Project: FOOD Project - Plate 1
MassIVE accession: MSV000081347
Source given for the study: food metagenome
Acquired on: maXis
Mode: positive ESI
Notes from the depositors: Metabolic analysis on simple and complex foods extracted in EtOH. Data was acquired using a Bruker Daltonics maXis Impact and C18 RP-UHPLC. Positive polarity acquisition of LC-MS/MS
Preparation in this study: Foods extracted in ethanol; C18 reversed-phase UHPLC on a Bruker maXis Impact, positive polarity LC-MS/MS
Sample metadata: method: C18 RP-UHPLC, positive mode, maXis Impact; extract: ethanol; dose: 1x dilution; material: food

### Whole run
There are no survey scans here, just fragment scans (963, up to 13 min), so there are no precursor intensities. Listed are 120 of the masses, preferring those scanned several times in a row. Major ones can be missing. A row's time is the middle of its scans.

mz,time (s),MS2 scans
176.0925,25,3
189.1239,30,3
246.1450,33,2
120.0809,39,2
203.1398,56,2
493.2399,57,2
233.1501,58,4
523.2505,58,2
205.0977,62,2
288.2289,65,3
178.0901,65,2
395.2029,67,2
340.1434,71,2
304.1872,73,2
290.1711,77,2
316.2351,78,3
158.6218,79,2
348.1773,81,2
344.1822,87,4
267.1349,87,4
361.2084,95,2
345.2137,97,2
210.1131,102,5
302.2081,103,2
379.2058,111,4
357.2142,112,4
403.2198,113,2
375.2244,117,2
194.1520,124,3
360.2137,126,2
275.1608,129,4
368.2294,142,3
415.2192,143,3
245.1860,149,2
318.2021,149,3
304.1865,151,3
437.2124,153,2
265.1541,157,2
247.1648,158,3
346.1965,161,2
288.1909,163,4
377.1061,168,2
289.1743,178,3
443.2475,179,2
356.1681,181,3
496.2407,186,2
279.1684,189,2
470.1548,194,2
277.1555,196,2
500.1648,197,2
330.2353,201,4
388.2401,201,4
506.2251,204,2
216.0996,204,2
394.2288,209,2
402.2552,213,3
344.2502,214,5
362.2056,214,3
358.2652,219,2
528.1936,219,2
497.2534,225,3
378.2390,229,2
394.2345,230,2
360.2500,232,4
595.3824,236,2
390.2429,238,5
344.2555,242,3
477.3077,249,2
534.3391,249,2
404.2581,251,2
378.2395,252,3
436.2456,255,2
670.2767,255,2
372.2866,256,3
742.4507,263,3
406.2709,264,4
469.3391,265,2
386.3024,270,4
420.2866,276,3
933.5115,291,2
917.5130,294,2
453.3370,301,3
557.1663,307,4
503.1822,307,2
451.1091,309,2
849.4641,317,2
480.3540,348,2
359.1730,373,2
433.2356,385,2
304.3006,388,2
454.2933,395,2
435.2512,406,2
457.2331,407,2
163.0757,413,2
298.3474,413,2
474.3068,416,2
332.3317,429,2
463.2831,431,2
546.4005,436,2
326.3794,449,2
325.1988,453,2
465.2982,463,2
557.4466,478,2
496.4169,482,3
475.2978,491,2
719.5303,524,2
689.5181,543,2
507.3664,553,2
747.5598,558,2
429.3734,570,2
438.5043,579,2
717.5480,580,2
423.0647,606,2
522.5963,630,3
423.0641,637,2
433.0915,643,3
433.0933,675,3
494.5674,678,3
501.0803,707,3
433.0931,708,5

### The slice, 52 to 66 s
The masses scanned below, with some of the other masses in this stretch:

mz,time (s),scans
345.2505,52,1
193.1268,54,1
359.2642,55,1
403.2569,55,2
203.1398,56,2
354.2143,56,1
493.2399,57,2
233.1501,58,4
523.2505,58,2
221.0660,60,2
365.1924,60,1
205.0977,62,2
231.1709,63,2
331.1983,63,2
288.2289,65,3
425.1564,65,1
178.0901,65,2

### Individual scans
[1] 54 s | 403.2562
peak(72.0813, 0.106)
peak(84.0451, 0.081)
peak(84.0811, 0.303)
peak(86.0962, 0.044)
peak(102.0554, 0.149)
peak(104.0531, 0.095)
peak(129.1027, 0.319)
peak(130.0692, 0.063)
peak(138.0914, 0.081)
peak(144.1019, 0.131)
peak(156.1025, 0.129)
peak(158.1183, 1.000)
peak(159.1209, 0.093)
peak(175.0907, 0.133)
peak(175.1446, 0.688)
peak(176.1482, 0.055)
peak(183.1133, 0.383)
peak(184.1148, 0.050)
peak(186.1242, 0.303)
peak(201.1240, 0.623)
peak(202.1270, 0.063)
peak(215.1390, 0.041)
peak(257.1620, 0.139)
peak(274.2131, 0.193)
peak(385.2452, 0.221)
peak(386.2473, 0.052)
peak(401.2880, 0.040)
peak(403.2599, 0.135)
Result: Likely formula C18H34N4O6 ([M+H]+, ion C18H35N4O6+).
Chance of each structure for C18H34N4O6 [M+H]+:
CC(C)C(NC(=O)C(N)CCC(=O)O)C(=O)NC(CCCCN(C)C)C(=O)O (in silico), p=0.09
CC(C)C(NC(=O)CCC(N)C(=O)O)C(=O)NC(CCCCN(C)C)C(=O)O (in silico), p=0.04
other, p=0.87
Peaks:
403.2599 precursor
385.2452 C18H33N4O5+ (H2O lost)
274.2131 C13H28N3O3+
257.1620 C11H21N4O3+
215.1390 C10H19N2O3+
201.1240 C9H17N2O3+
186.1242 C8H16N3O2+
183.1133 C9H15N2O2+
175.1446 C8H19N2O2+
158.1183 C8H16NO2+
156.1025 C8H14NO2+
144.1019 C7H14NO2+
138.0914 C8H12NO+
102.0554 C4H8NO2+
86.0962 C5H12N+
84.0811 C5H10N+
84.0451 C4H6NO+
72.0813 C4H10N+

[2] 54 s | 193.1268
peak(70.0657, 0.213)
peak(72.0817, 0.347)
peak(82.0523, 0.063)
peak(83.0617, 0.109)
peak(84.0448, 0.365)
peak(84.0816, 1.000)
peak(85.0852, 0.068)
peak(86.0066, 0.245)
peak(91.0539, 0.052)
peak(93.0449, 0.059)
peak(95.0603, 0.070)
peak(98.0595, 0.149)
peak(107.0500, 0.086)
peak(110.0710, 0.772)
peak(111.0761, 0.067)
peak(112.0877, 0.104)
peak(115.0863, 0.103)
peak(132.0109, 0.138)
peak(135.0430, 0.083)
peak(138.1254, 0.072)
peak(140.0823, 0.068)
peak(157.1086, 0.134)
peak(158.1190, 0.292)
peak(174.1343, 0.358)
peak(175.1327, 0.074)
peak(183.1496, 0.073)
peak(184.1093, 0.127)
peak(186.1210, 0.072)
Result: Unknown.

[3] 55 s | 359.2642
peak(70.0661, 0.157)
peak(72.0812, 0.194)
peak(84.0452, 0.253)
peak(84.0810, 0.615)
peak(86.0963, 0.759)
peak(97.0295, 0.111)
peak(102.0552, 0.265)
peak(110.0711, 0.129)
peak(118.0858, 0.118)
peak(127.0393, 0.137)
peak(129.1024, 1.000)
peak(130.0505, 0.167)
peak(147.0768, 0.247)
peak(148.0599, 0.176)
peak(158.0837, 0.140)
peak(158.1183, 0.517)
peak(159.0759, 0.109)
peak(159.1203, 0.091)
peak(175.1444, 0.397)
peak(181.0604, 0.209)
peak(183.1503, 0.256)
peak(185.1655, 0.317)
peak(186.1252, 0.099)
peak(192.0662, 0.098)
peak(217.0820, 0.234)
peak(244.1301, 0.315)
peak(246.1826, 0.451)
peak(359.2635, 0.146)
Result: Fragments with one fitting formula: 158.1183 C8H16NO2+, 147.0768 C5H11N2O3+, 130.0505 C5H8NO3+, 127.0393 C6H7O3+, 118.0858 C5H12NO2+, 110.0711 C5H8N3+, 102.0552 C4H8NO2+, 86.0963 C5H12N+, 84.0810 C5H10N+, 84.0452 C4H6NO+, 72.0812 C4H10N+. Commonly read as 86.0963 (leucine or isoleucine immonium), 84.0810 (lysine or pipecolate immonium), 84.0452 (glutamate or glutamine fragment), though other structures fit.

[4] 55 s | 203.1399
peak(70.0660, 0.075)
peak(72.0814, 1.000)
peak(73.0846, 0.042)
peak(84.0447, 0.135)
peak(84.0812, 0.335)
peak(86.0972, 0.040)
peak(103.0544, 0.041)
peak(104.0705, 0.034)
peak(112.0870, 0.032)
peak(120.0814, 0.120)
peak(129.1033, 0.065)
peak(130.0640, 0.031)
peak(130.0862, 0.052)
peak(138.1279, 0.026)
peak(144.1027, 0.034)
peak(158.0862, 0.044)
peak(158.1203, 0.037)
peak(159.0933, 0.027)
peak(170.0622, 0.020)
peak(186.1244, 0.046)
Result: Likely formula C9H18N2O3 ([M+H]+, ion C9H19N2O3+).
Peaks:
130.0862 C6H12NO2+ (C3H7NO lost)
103.0544 C8H7+
84.0812 C5H10N+
84.0447 C4H6NO+
72.0814 C4H10N+
70.0660 C4H8N+

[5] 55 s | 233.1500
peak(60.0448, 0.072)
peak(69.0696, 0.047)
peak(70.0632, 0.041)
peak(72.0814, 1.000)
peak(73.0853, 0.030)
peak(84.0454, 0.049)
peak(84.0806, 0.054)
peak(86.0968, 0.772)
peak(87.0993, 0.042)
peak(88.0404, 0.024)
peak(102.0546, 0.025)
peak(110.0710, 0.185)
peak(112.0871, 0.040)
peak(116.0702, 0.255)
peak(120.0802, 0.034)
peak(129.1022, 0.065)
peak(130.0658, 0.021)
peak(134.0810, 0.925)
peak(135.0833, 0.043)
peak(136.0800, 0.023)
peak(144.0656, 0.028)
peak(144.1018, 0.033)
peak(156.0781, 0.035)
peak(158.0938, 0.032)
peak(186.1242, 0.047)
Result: Ion formula C10H21N2O4+; adduct and structure open.
Peaks:
134.0810 C5H12NO3+ (C5H9NO lost)
116.0702 C5H10NO2+
86.0968 C5H12N+
84.0806 C5H10N+
84.0454 C4H6NO+
72.0814 C4H10N+
69.0696 C5H9+
60.0448 C2H6NO+

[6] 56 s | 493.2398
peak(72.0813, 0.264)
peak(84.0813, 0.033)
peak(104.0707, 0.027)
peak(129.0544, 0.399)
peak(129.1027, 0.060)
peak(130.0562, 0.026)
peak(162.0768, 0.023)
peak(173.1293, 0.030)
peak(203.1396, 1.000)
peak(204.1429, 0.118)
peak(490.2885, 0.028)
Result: Fragments with one fitting formula: 72.0813 C4H10N+.

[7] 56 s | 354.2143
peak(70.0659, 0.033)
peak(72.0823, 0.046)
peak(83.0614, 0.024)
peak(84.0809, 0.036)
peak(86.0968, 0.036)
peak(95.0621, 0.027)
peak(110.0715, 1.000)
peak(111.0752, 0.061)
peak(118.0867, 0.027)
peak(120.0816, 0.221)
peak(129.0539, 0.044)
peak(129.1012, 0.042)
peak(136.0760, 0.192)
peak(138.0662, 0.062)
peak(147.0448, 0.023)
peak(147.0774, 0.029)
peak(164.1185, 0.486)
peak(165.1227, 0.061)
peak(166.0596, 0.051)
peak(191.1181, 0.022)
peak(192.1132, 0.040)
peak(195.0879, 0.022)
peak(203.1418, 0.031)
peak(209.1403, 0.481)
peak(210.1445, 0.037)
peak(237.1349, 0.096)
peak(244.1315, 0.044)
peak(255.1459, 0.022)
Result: Tentatively CC(C)C(NC(=O)C(NC(=O)C(N)Cc1cnc[nH]1)C(C)C)C(=O)O or a related isomer (C16H27N5O4, [M+H]+).
Peaks:
237.1349 C11H17N4O2+
209.1403 C10H17N4O+
192.1132 C10H14N3O+
164.1185 C9H14N3+
138.0662 C6H8N3O+
136.0760 C8H10NO+
110.0715 C5H8N3+

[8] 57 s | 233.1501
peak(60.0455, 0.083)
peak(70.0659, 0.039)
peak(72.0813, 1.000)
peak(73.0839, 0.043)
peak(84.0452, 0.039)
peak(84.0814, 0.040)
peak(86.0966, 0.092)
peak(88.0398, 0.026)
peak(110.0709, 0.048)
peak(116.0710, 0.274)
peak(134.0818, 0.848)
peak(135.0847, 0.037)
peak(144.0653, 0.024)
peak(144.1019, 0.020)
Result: Likely formula C10H20N2O4 ([M+H]+, ion C10H21N2O4+).
Chance of each structure for C10H20N2O4 [M+H]+:
COC(=O)C(NC(=O)C(N)C(C)C)C(C)O (in silico), p=0.20
other, p=0.80
Peaks:
134.0818 C5H12NO3+ (C5H9NO lost)
116.0710 C5H10NO2+
86.0966 C5H12N+
72.0813 C4H10N+
60.0455 C2H6NO+

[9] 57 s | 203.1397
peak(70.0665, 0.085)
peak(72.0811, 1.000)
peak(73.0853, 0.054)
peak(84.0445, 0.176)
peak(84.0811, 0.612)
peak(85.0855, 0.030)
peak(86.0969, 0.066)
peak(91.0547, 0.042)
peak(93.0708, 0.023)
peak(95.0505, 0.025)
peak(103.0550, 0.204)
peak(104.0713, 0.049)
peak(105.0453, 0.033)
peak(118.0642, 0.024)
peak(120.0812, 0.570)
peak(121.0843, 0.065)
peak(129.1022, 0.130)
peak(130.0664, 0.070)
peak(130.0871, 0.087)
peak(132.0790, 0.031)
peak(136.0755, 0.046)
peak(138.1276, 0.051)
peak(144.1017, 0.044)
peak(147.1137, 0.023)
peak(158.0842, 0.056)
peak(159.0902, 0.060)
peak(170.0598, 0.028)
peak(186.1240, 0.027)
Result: Likely formula C9H18N2O3 ([M+H]+, ion C9H19N2O3+).
Peaks:
144.1017 C7H14NO2+ (C2H5NO lost)
136.0755 C8H10NO+
130.0871 C6H12NO2+ (C3H7NO lost)
104.0713 C4H10NO2+ (C5H9NO lost)
103.0550 C8H7+
91.0547 C7H7+
86.0969 C5H12N+
84.0811 C5H10N+
84.0445 C4H6NO+
72.0811 C4H10N+

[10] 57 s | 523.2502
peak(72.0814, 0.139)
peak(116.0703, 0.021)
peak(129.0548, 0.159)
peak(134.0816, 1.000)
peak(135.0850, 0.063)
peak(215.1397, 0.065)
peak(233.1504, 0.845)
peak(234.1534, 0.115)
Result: Fragments with one fitting formula: 134.0816 C5H12NO3+, 129.0548 C6H9O3+, 72.0814 C4H10N+.

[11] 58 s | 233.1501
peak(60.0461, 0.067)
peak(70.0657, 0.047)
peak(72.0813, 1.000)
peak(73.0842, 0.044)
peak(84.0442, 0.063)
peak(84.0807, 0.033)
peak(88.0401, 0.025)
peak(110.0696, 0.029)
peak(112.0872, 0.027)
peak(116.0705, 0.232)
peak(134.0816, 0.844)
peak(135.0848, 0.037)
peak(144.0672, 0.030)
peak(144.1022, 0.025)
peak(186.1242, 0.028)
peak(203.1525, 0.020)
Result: Likely formula C10H20N2O4 ([M+H]+, ion C10H21N2O4+).
Chance of each structure for C10H20N2O4 [M+H]+:
COC(=O)C(NC(=O)C(N)C(C)C)C(C)O (in silico), p=0.20
other, p=0.80
Peaks:
134.0816 C5H12NO3+ (C5H9NO lost)
116.0705 C5H10NO2+
84.0442 C4H6NO+
72.0813 C4H10N+
70.0657 C4H8N+

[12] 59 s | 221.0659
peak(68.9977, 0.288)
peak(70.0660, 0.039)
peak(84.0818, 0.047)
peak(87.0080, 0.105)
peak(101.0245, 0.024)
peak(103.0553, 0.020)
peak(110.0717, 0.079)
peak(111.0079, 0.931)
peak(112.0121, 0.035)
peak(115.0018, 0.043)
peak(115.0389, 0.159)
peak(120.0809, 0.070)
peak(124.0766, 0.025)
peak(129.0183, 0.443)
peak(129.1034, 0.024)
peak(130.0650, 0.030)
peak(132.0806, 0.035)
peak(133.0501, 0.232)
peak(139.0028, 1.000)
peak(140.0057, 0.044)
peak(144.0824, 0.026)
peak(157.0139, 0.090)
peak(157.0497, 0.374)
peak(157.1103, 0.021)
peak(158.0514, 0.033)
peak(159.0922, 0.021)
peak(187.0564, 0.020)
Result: Likely formula C8H12O7 ([M+H]+, ion C8H13O7+).
Chance of each structure for C8H12O7 [M+H]+:
2-(2-ethoxy-2-oxoethyl)-2-hydroxybutanedioic acid, CCOC(=O)CC(O)(CC(=O)O)C(=O)O, p=0.40
Citronensauredimethylester, COC(=O)CC(O)(CC(=O)OC)C(=O)O, p=0.04
3-ethoxycarbonyl-3-hydroxypentanedioic acid, CCOC(=O)C(O)(CC(=O)O)CC(=O)O, p=0.03
other, p=0.53
Peaks:
157.0497 C7H9O4+ (CH2O2 + H2O lost)
157.0139 C6H5O5+
133.0501 C5H9O4+ (C3H4O3 lost)
129.0183 C5H5O4+ (C3H8O3 lost)
115.0389 C5H7O3+
111.0079 C5H3O3+
87.0080 C3H3O3+
68.9977 C3HO2+

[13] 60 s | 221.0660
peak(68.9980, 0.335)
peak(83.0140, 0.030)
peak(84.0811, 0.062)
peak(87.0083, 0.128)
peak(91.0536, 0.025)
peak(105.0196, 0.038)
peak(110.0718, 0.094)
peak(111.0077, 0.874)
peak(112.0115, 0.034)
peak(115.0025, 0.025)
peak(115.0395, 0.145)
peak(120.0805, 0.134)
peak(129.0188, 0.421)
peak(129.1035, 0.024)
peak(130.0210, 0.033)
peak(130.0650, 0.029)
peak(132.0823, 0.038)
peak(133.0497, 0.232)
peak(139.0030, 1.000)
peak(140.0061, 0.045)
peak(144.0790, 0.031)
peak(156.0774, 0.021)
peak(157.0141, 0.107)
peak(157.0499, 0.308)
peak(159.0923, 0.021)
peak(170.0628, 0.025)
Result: C8H13O7+ fits the precursor's mass; [M+H]+ of C8H12O7. Structure not assigned.
Peaks:
157.0499 C7H9O4+ (CH2O2 + H2O lost)
157.0141 C6H5O5+
133.0497 C5H9O4+ (C3H4O3 lost)
129.0188 C5H5O4+ (C3H8O3 lost)
115.0395 C5H7O3+
111.0077 C5H3O3+
87.0083 C3H3O3+
68.9980 C3HO2+

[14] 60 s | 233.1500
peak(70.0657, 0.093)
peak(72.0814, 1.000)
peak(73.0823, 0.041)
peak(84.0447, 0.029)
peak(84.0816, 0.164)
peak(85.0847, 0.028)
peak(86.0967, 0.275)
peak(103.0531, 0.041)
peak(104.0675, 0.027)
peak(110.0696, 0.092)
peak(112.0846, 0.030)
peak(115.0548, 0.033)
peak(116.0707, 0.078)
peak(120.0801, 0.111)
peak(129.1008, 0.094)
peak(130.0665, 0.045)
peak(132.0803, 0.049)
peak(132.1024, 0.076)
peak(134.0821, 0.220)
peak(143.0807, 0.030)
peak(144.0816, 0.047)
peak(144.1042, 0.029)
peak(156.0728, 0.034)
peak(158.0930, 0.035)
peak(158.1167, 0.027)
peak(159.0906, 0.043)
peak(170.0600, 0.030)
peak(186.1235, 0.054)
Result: Likely formula C10H20N2O4 ([M+H]+, ion C10H21N2O4+).
Peaks:
144.0816 C10H10N+
134.0821 C5H12NO3+ (C5H9NO lost)
132.1024 C6H14NO2+
132.0803 C9H10N+
116.0707 C5H10NO2+
86.0967 C5H12N+
84.0816 C5H10N+
72.0814 C4H10N+
70.0657 C4H8N+

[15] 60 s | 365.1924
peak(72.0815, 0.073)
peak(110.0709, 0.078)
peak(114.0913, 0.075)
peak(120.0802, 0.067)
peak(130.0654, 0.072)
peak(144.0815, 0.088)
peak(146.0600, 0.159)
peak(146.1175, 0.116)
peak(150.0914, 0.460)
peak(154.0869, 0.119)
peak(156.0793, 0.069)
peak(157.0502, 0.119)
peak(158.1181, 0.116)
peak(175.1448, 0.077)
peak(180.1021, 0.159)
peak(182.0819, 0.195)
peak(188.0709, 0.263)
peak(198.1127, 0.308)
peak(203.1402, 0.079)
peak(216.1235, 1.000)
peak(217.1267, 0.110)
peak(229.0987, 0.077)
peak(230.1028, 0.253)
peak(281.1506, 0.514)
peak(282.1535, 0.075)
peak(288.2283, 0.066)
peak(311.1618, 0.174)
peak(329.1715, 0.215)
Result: Ion formula probably C15H29N2O8+. This scan alone may not settle the call.
Peaks:
329.1715 C15H25N2O6+ (2 H2O lost)
311.1618 C15H23N2O5+ (3 H2O lost)
281.1506 C14H21N2O4+
230.1028 C10H16NO5+
216.1235 C10H18NO4+
203.1402 C9H19N2O3+
198.1127 C10H16NO3+
188.0709 C11H10NO2+
182.0819 C9H12NO3+
180.1021 C10H14NO2+
175.1448 C8H19N2O2+
158.1181 C8H16NO2+
157.0502 C7H9O4+
154.0869 C8H12NO2+
150.0914 C9H12NO+
146.1175 C7H16NO2+
146.0600 C9H8NO+
144.0815 C10H10N+
130.0654 C9H8N+
114.0913 C6H12NO+
72.0815 C4H10N+

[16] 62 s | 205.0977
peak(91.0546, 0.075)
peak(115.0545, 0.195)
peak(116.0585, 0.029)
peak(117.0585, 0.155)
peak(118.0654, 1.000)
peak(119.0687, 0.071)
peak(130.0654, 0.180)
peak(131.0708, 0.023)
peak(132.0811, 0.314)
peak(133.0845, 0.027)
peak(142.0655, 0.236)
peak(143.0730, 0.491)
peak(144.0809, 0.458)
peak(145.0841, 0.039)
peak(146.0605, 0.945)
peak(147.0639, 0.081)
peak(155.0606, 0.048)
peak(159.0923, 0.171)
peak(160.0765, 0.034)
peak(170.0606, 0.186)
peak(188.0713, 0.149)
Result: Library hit: Tryptophan; C11H12N2O2; [M+H]+; NC(Cc1c[nH]c2ccccc12)C(=O)O.
Peaks:
188.0713 C11H10NO2+ (NH3 lost)
170.0606 C11H8NO+ (H2O + NH3 lost)
159.0923 C10H11N2+ tryptophan immonium
146.0605 C9H8NO+ (C2H5NO lost)
144.0809 C10H10N+ (CH3NO2 lost)
143.0730 C10H9N+•
142.0655 C10H8N+ (CH5NO2 lost)
132.0811 C9H10N+ (C2H3NO2 lost)
130.0654 C9H8N+ indolylmethyl (quinolinium)
118.0654 C8H8N+ (C3H5NO2 lost)
117.0585 C8H7N+•
115.0545 C9H7+ (C2H6N2O2 lost)
91.0546 C7H7+

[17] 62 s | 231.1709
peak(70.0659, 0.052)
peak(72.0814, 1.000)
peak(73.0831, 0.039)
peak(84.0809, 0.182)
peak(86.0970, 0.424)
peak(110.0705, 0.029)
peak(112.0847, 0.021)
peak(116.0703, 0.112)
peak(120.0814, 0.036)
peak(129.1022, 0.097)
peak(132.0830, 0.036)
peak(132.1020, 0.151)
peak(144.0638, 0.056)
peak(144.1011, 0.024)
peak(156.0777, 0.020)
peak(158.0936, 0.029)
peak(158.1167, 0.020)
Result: Likely formula C11H22N2O3 ([M+H]+, ion C11H23N2O3+).
Peaks:
132.1020 C6H14NO2+ (C5H9NO lost)
116.0703 C5H10NO2+
86.0970 C5H12N+
84.0809 C5H10N+
72.0814 C4H10N+
70.0659 C4H8N+

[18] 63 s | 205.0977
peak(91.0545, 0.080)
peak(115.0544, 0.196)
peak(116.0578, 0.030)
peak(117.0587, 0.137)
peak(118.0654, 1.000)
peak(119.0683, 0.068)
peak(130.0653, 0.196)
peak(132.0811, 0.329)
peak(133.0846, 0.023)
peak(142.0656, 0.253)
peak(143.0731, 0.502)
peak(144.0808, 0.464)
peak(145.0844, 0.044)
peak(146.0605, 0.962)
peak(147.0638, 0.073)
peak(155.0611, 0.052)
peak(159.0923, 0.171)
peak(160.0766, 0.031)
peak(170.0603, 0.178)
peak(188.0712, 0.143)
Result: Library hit: Tryptophan; C11H12N2O2; [M+H]+; NC(Cc1c[nH]c2ccccc12)C(=O)O.
Peaks:
188.0712 C11H10NO2+ (NH3 lost)
170.0603 C11H8NO+ (H2O + NH3 lost)
159.0923 C10H11N2+ tryptophan immonium
146.0605 C9H8NO+ (C2H5NO lost)
144.0808 C10H10N+ (CH3NO2 lost)
143.0731 C10H9N+•
142.0656 C10H8N+ (CH5NO2 lost)
132.0811 C9H10N+ (C2H3NO2 lost)
130.0653 C9H8N+ indolylmethyl (quinolinium)
118.0654 C8H8N+ (C3H5NO2 lost)
115.0544 C9H7+ (C2H6N2O2 lost)
91.0545 C7H7+

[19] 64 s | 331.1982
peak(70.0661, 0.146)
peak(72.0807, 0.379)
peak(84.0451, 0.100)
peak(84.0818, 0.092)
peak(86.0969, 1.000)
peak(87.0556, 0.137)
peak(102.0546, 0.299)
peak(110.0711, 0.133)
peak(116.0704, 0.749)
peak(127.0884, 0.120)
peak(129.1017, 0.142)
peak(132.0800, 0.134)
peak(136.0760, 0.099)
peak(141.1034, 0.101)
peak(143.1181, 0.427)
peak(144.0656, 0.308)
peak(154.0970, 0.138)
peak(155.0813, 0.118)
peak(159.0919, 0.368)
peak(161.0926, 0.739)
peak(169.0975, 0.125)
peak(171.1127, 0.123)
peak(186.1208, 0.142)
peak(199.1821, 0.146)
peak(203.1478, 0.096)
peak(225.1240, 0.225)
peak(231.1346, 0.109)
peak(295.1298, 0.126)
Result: Ion formula probably C14H27N4O5+.
Peaks:
231.1346 C10H19N2O4+
225.1240 C11H17N2O3+
171.1127 C8H15N2O2+
169.0975 C8H13N2O2+
161.0926 C6H13N2O3+
159.0919 C10H11N2+
155.0813 C7H11N2O2+
154.0970 C7H12N3O+
144.0656 C6H10NO3+
143.1181 C7H15N2O+
141.1034 C7H13N2O+
136.0760 C8H10NO+
116.0704 C5H10NO2+
110.0711 C5H8N3+
102.0546 C4H8NO2+
87.0556 C3H7N2O+
86.0969 C5H12N+
84.0818 C5H10N+
84.0451 C4H6NO+
72.0807 C4H10N+
70.0661 C4H8N+

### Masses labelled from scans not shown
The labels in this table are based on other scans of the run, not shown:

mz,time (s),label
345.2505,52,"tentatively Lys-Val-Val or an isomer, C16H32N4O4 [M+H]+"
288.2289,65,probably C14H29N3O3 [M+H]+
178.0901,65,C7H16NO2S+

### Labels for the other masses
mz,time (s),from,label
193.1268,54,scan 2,unknown
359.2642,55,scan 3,unknown
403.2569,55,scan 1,probably C18H34N4O6 [M+H]+
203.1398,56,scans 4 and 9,probably C9H18N2O3 [M+H]+
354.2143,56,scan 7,"tentatively CC(C)C(NC(=O)C(NC(=O)C(N)Cc1cnc[nH]1)C(C)C)C(=O)O or an isomer, C16H27N5O4 [M+H]+"
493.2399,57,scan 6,unknown
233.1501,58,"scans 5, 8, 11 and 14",probably C10H20N2O4 [M+H]+
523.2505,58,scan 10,unknown
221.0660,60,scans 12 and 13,probably C8H12O7 [M+H]+
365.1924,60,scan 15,tentatively C15H29N2O8+
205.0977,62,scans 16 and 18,"putatively Tryptophan, C11H12N2O2 [M+H]+"
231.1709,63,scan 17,probably C11H22N2O3 [M+H]+
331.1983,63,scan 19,tentatively C14H27N4O5+
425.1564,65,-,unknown